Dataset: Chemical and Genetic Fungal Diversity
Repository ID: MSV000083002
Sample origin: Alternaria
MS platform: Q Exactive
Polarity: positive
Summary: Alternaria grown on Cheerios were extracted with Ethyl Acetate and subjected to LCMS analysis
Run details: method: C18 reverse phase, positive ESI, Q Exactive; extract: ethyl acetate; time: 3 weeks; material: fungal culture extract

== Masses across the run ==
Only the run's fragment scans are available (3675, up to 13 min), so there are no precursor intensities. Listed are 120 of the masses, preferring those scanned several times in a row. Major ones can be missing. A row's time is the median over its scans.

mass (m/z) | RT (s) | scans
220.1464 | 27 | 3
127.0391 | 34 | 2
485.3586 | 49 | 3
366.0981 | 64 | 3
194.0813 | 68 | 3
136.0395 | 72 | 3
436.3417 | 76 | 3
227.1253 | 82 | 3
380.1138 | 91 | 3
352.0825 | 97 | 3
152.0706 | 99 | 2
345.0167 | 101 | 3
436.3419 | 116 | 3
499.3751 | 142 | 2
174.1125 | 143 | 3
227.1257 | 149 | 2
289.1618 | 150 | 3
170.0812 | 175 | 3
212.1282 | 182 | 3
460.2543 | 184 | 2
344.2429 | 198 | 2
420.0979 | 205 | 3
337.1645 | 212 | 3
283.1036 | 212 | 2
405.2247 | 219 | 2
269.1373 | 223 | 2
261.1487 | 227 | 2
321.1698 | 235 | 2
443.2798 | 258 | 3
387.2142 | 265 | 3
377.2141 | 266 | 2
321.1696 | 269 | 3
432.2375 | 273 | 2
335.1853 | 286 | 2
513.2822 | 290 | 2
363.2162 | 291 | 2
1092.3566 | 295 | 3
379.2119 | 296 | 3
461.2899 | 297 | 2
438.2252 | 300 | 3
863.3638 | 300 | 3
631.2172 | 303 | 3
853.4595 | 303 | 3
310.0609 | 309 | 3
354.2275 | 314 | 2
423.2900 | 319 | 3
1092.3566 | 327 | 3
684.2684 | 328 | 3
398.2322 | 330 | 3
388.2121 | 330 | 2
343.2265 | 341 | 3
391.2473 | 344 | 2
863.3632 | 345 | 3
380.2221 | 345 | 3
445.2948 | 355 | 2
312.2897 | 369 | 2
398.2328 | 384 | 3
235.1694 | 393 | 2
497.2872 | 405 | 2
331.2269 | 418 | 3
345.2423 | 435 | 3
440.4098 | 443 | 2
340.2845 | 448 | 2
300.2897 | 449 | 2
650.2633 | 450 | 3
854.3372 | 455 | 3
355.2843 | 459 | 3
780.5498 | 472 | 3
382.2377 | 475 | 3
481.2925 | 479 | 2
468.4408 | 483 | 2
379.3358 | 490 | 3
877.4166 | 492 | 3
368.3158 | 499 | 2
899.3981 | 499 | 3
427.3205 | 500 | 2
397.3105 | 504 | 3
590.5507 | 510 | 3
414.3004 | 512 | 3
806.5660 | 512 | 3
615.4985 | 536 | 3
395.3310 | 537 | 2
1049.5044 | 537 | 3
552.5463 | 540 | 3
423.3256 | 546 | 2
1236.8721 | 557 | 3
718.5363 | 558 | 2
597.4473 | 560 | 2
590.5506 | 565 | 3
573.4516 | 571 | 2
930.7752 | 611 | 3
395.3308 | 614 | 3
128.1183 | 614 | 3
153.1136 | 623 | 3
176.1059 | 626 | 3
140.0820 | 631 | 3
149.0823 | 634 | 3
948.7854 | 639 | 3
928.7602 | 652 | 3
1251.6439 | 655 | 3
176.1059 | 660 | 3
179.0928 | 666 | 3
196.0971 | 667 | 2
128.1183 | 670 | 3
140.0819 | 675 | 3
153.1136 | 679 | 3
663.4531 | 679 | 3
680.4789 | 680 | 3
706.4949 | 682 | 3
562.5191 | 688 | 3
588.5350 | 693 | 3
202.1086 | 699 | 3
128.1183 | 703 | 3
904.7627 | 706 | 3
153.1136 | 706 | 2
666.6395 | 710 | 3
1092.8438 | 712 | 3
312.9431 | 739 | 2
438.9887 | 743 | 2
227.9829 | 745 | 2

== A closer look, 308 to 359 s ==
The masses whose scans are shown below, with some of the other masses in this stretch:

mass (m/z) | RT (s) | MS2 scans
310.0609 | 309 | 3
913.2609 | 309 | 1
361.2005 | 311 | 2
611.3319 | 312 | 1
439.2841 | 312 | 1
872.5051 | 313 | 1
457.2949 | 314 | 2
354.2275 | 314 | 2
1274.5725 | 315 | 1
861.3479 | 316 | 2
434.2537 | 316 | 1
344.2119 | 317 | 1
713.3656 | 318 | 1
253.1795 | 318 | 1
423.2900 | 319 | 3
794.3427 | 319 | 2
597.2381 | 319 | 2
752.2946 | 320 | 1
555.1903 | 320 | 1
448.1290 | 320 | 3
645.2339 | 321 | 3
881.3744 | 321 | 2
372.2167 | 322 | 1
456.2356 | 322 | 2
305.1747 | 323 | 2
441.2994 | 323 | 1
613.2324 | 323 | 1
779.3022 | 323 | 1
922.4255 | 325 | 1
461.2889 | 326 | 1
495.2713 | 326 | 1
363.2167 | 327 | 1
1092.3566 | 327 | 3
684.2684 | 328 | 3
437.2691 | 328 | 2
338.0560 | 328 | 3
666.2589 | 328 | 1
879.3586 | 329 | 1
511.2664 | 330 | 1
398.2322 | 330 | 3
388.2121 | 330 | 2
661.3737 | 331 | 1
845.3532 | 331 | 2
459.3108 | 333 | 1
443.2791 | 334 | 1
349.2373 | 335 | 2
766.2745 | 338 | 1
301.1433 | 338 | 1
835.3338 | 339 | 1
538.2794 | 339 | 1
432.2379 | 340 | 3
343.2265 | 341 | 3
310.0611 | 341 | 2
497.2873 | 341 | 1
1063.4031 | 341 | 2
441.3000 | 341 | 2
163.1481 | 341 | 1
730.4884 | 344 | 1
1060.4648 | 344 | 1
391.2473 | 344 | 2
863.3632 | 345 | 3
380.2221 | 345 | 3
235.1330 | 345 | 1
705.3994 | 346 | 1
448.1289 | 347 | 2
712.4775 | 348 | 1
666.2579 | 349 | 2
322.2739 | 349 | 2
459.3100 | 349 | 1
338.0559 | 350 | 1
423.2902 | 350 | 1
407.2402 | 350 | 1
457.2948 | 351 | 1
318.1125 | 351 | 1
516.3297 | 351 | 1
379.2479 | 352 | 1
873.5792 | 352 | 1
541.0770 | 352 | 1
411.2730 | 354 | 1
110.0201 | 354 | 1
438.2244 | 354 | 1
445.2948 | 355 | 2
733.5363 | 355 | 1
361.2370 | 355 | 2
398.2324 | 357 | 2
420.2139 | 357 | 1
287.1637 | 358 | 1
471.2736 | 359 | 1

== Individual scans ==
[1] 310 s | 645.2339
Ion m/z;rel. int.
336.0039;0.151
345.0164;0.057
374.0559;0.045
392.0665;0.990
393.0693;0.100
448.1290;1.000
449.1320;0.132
Ion formula probably C33H39O13+. What was isolated is the M+2 isotope of that ion.

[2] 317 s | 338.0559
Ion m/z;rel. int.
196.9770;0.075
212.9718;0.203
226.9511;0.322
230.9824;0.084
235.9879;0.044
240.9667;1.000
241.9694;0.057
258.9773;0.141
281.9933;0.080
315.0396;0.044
Likely inorganic or metal-containing ion. (p = 0.80)

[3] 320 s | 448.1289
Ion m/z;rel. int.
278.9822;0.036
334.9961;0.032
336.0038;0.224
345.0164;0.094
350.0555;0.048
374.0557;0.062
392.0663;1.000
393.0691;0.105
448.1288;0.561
Likely metal adduct ion. (p = 0.50)

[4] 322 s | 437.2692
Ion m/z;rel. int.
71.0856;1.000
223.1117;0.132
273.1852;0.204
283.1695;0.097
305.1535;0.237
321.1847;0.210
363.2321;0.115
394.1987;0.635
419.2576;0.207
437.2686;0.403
Ion formula probably C28H37O4+. (p = 0.61).
Fragment ions:
  71.0856 C5H11+
  223.1117 C16H15O+
  273.1852 C18H25O2+
  283.1695 C19H23O2+
  305.1535 C21H21O2+
  321.1847 C22H25O2+
  363.2321 C25H31O2+
  419.2576 C28H35O3+
  437.2686 precursor

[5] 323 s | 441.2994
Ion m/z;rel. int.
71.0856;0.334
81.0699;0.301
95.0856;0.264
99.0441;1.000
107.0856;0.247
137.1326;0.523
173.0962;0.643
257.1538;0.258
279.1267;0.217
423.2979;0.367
Likely formula C28H40O4 ([M+H]+, ion C28H41O4+). (p = 0.80).
Fragment ions:
  71.0856 C5H11+
  81.0699 C6H9+
  95.0856 C7H11+
  99.0441 C5H7O2+
  107.0856 C8H11+
  137.1326 C10H17+
  173.0962 C12H13O+
  257.1538 C17H21O2+

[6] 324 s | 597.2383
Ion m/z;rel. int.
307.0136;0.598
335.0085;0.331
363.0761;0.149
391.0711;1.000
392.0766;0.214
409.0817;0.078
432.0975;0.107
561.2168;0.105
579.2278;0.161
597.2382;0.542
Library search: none. Formula candidates: C30H37N4O7S+, score 0.22. Precursor loses H2O to 579.2278, 2 H2O to 561.2168.

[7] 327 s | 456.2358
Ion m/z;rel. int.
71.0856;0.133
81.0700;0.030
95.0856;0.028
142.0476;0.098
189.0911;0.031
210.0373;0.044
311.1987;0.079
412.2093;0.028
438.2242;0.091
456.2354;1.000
Likely formula C24H35NO6 ([M+Na]+, ion C24H35NNaO6+). (p = 0.88).
Fragment ions:
  71.0856 C5H11+
  81.0700 C6H9+
  95.0856 C7H11+
  142.0476 C4H9NNaO3+
  189.0911 C12H13O2+
  210.0373 C7H9NNaO5+
  311.1987 C19H28NaO2+
  412.2093 C22H31NNaO5+
  438.2242 C24H33NNaO5+
  456.2354 precursor

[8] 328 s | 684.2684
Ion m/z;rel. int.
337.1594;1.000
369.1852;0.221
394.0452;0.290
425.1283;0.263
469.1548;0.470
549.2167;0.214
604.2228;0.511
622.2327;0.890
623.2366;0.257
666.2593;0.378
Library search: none. Formula candidates: C39H39N3NaO7+, score 0.17. Precursor loses H2O to 666.2593.

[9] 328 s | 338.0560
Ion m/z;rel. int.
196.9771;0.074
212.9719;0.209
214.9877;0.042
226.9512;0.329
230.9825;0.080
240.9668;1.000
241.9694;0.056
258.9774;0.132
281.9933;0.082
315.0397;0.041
Likely inorganic or metal-containing ion. (p = 0.80)

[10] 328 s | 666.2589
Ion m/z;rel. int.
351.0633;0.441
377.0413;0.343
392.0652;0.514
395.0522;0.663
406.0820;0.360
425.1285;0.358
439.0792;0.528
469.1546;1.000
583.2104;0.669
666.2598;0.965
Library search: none. No confident formula.

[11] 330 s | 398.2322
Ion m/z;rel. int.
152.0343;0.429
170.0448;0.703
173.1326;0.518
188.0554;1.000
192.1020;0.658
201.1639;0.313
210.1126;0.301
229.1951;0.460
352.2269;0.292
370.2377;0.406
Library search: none. No confident formula. Precursor loses CO to 370.2377, CH2O2 to 352.2269. Low-mass fragments fit 173.1326 C13H17+, 170.0448 C7H8NO4+.

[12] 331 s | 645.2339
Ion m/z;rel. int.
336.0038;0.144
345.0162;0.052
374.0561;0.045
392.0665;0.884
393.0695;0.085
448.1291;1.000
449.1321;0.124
Ion formula probably C33H39O13+. What was isolated is the M+2 isotope of that ion.

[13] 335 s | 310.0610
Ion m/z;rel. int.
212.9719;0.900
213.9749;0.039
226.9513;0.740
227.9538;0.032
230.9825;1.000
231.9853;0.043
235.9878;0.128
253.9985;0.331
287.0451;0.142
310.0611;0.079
Likely inorganic or metal-containing ion. (p = 0.80)

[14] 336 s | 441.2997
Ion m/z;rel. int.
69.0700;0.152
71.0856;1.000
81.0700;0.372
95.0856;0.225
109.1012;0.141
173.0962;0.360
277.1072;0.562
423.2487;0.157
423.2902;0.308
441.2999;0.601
Ion formula probably C28H41O4+. (p = 0.76).
Fragment ions:
  69.0700 C5H9+
  71.0856 C5H11+
  81.0700 C6H9+
  95.0856 C7H11+
  109.1012 C8H13+
  173.0962 C12H13O+
  423.2902 C28H39O3+
  441.2999 precursor

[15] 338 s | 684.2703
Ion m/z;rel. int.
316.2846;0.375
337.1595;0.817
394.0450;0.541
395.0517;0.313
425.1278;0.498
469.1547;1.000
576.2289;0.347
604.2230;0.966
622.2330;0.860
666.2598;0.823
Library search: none. Formula candidates: C41H38N3O7+, score 0.49. Precursor loses H2O to 666.2598.

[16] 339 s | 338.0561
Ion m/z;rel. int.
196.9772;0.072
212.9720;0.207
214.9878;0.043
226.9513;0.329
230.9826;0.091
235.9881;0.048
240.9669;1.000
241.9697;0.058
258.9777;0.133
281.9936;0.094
Likely inorganic or metal-containing ion. (p = 0.80)

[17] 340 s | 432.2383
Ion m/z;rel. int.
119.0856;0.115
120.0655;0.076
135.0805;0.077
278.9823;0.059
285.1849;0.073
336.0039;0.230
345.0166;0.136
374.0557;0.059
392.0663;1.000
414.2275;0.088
Composition C24H34NO6+; not identified further. A better scan would help confirm this. Much of the strong signal is not assigned to this ion.

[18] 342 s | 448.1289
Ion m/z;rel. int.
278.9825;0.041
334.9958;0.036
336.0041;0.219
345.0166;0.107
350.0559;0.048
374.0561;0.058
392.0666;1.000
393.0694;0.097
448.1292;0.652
Likely metal adduct ion. (p = 0.50)

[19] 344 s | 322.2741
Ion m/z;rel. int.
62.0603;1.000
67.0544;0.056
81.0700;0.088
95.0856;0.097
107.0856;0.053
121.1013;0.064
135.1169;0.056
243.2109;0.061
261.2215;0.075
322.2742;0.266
Tentatively the lipid NAE 18:3 (C20H35NO2, [M+H]+). (p = 0.97).
Fragment ions:
  62.0603 C2H8NO+
  67.0544 C5H7+
  81.0700 C6H9+
  95.0856 C7H11+
  107.0856 C8H11+
  135.1169 C10H15+
  243.2109 C18H27+
  261.2215 C18H29O+
  322.2742 precursor

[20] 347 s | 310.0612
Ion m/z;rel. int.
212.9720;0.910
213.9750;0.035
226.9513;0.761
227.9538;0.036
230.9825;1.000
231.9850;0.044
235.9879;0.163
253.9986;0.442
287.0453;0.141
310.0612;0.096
Likely inorganic or metal-containing ion. (p = 0.80)

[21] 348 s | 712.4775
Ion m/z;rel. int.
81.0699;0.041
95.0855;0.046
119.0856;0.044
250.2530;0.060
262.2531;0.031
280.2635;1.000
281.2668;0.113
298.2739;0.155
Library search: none. Formula candidates: C42H66NO8+, score 0.48.

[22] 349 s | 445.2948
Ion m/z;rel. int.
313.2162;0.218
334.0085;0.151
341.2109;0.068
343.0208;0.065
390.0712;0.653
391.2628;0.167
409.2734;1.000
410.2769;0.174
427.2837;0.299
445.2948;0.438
Likely formula C27H40O5 ([M+H]+, ion C27H41O5+). (p = 0.79).
Fragment ions:
  313.2162 C21H29O2+
  341.2109 C22H29O3+
  391.2628 C27H35O2+
  409.2734 C27H37O3+
  427.2837 C27H39O4+
  445.2948 precursor

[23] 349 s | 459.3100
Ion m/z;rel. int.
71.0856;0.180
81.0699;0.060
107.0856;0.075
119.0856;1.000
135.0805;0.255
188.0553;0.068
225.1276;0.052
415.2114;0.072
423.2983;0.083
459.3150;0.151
Ion formula probably C28H43O5+. (p = 0.59).
Fragment ions:
  71.0856 C5H11+
  81.0699 C6H9+
  107.0856 C8H11+
  119.0856 C9H11+
  135.0805 C9H11O+
  225.1276 C16H17O+
  459.3150 precursor

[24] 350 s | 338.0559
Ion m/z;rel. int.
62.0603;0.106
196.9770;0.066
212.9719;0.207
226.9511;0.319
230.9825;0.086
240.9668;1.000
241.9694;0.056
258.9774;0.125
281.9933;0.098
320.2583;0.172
Likely inorganic or metal-containing ion. (p = 0.80)

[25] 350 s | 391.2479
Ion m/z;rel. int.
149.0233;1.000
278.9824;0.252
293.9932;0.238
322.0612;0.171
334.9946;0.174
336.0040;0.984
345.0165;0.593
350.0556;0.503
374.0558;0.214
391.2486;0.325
Composition C23H35O5+; not identified further. A better scan would help confirm this. Much of the strong signal is not assigned to this ion.

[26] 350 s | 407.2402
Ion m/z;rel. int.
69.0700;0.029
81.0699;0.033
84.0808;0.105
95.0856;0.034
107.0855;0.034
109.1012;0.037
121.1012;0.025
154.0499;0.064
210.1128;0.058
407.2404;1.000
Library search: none. No confident formula. Low-mass fragments fit 154.0499 C7H8NO3+, 109.1012 C8H13+, 107.0855 C8H11+, 95.0856 C7H11+, 84.0808 C5H10N+, 81.0699 C6H9+, 69.0700 C5H9+. Commonly read as 84.0808 (lysine or pipecolate immonium), though other structures fit.

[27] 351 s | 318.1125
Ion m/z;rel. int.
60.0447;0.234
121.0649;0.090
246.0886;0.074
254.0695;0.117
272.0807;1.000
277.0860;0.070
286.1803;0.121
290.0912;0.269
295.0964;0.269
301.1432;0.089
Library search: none. No confident formula. Low-mass fragments fit 121.0649 C8H9O+, 60.0447 C2H6NO+.

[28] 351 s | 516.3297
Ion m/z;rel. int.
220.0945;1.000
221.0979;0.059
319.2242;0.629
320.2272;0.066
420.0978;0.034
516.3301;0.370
Likely formula C28H47NO6 ([M+Na]+, ion C28H47NNaO6+). (p = 0.81).
Fragment ions:
  220.0945 C10H15NNaO3+
  319.2242 C18H32NaO3+
  516.3301 precursor

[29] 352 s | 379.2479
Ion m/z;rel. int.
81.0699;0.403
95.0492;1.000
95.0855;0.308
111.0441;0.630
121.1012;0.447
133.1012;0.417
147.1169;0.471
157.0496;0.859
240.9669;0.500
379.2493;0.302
Likely formula C22H34O5 ([M+H]+, ion C22H35O5+). (p = 0.84).
Fragment ions:
  81.0699 C6H9+
  95.0492 C6H7O+
  95.0855 C7H11+
  111.0441 C6H7O2+
  133.1012 C10H13+
  147.1169 C11H15+
  157.0496 C7H9O4+
  379.2493 precursor

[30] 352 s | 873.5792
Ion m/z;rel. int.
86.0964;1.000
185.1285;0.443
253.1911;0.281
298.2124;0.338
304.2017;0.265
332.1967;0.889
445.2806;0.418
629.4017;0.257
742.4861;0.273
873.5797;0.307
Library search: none. No confident formula. Low-mass fragments fit 86.0964 C5H12N+. Commonly read as 86.0964 (leucine or isoleucine immonium), though other structures fit.

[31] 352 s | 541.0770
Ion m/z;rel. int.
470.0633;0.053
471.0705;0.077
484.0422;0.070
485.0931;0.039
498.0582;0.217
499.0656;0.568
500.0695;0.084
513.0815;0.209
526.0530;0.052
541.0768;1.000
Likely formula C29H16O11 ([M+H]+, ion C29H17O11+). (p = 0.81).
Fragment ions:
  471.0705 C26H15O9+
  498.0582 C27H14O10+•
  499.0656 C27H15O10+
  513.0815 C28H17O10+
  541.0768 precursor

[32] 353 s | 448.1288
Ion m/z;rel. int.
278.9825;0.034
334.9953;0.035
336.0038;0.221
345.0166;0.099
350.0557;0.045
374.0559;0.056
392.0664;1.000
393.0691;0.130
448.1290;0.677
Likely metal adduct ion. (p = 0.50)

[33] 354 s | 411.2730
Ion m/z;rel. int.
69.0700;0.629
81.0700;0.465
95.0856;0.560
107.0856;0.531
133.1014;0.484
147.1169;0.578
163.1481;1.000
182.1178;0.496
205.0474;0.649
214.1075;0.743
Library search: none. No confident formula. Low-mass fragments fit 163.1481 C12H19+, 147.1169 C11H15+, 133.1014 C10H13+, 107.0856 C8H11+, 95.0856 C7H11+, 81.0700 C6H9+, 69.0700 C5H9+.

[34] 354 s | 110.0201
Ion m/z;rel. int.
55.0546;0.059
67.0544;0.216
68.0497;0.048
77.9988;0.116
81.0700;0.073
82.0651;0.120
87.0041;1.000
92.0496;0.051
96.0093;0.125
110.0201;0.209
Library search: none. No confident formula.

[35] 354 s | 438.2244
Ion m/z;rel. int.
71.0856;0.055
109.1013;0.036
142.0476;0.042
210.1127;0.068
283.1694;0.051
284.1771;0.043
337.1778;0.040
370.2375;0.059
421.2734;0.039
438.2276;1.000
Ion formula probably C24H33NNaO5+. (p = 0.59).
Fragment ions:
  71.0856 C5H11+
  109.1013 C8H13+
  142.0476 C4H9NNaO3+
  210.1127 C11H16NO3+
  283.1694 C19H23O2+
  284.1771 C19H24O2+•
  337.1778 C20H26NaO3+
  370.2375 C23H32NO3+
  438.2276 precursor

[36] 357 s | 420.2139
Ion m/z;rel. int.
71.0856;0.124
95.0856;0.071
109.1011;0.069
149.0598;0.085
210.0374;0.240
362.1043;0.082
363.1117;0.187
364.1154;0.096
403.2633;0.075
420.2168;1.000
Ion formula probably C24H31NNaO4+. Possibly formed in the source. (p = 0.62).
Fragment ions:
  71.0856 C5H11+
  95.0856 C7H11+
  109.1011 C8H13+
  149.0598 C9H9O2+
  420.2168 precursor

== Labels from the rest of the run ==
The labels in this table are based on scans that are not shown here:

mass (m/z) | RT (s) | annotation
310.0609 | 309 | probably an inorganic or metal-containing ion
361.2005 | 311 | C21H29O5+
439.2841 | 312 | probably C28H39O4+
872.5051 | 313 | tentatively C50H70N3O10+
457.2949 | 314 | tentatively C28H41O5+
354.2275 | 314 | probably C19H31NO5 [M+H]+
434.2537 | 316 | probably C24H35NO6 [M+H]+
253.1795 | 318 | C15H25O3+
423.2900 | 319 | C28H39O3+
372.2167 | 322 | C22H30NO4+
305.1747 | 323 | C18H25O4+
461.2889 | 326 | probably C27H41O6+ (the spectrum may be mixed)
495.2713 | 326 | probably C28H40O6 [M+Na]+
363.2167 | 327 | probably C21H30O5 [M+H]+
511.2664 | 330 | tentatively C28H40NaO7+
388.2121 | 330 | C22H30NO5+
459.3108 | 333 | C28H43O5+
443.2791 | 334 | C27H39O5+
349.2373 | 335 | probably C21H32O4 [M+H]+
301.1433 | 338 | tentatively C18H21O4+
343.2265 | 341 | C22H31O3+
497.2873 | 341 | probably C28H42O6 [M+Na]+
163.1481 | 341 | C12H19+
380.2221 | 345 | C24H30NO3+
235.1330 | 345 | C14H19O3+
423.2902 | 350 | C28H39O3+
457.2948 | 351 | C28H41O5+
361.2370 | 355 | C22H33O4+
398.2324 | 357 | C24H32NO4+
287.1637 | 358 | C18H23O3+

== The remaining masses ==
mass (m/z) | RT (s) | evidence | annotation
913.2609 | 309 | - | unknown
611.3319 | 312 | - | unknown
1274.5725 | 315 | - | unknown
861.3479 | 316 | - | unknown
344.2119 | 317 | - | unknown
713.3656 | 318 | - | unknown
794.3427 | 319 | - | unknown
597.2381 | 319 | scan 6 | unknown
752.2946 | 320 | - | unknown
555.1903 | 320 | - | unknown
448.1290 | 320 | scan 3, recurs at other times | probably a metal adduct ion (perhaps background, or a peak's tail)
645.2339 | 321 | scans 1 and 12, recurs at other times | perhaps an isotope peak of C33H39O13+ (perhaps background, or a peak's tail)
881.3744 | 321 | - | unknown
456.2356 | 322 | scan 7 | probably C24H35NO6 [M+Na]+
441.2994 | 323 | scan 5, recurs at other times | probably C28H40O4 [M+H]+ (perhaps background, or a peak's tail)
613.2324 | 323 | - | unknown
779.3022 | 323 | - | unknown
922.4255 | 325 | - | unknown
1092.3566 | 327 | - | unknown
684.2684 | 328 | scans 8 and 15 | unknown
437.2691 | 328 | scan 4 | tentatively C28H37O4+
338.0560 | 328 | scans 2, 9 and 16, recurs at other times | probably an inorganic or metal-containing ion (perhaps background, or a peak's tail)
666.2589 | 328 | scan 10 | unknown
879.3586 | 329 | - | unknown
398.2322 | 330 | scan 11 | unknown
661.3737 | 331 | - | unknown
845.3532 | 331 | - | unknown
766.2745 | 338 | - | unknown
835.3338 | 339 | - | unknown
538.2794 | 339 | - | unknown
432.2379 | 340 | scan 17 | probably C24H34NO6+ (the spectrum may be mixed)
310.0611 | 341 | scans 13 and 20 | probably an inorganic or metal-containing ion
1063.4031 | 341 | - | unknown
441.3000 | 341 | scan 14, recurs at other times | tentatively C28H41O4+ (perhaps background, or a peak's tail)
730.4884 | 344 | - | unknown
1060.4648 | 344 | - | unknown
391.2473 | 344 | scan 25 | probably C23H35O5+ (the spectrum may be mixed)
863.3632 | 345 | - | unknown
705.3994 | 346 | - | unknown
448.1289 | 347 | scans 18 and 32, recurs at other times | probably a metal adduct ion (perhaps background, or a peak's tail)
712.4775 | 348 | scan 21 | unknown
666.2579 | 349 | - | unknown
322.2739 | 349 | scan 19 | tentatively NAE 18:3, C20H35NO2 [M+H]+
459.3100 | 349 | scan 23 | tentatively C28H43O5+
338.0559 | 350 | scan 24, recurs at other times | probably an inorganic or metal-containing ion (perhaps background, or a peak's tail)
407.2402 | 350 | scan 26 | unknown
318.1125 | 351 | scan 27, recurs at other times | unknown (perhaps background, or a peak's tail)
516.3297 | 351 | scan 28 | probably C28H47NO6 [M+Na]+
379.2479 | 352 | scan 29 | probably C22H34O5 [M+H]+
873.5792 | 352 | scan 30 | unknown
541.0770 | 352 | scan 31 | probably C29H16O11 [M+H]+
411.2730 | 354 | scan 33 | unknown
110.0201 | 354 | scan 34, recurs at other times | unknown (perhaps background, or a peak's tail)
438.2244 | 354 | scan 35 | tentatively C24H33NNaO5+
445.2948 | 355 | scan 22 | probably C27H40O5 [M+H]+
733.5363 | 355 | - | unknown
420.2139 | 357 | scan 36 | tentatively C24H31NNaO4+
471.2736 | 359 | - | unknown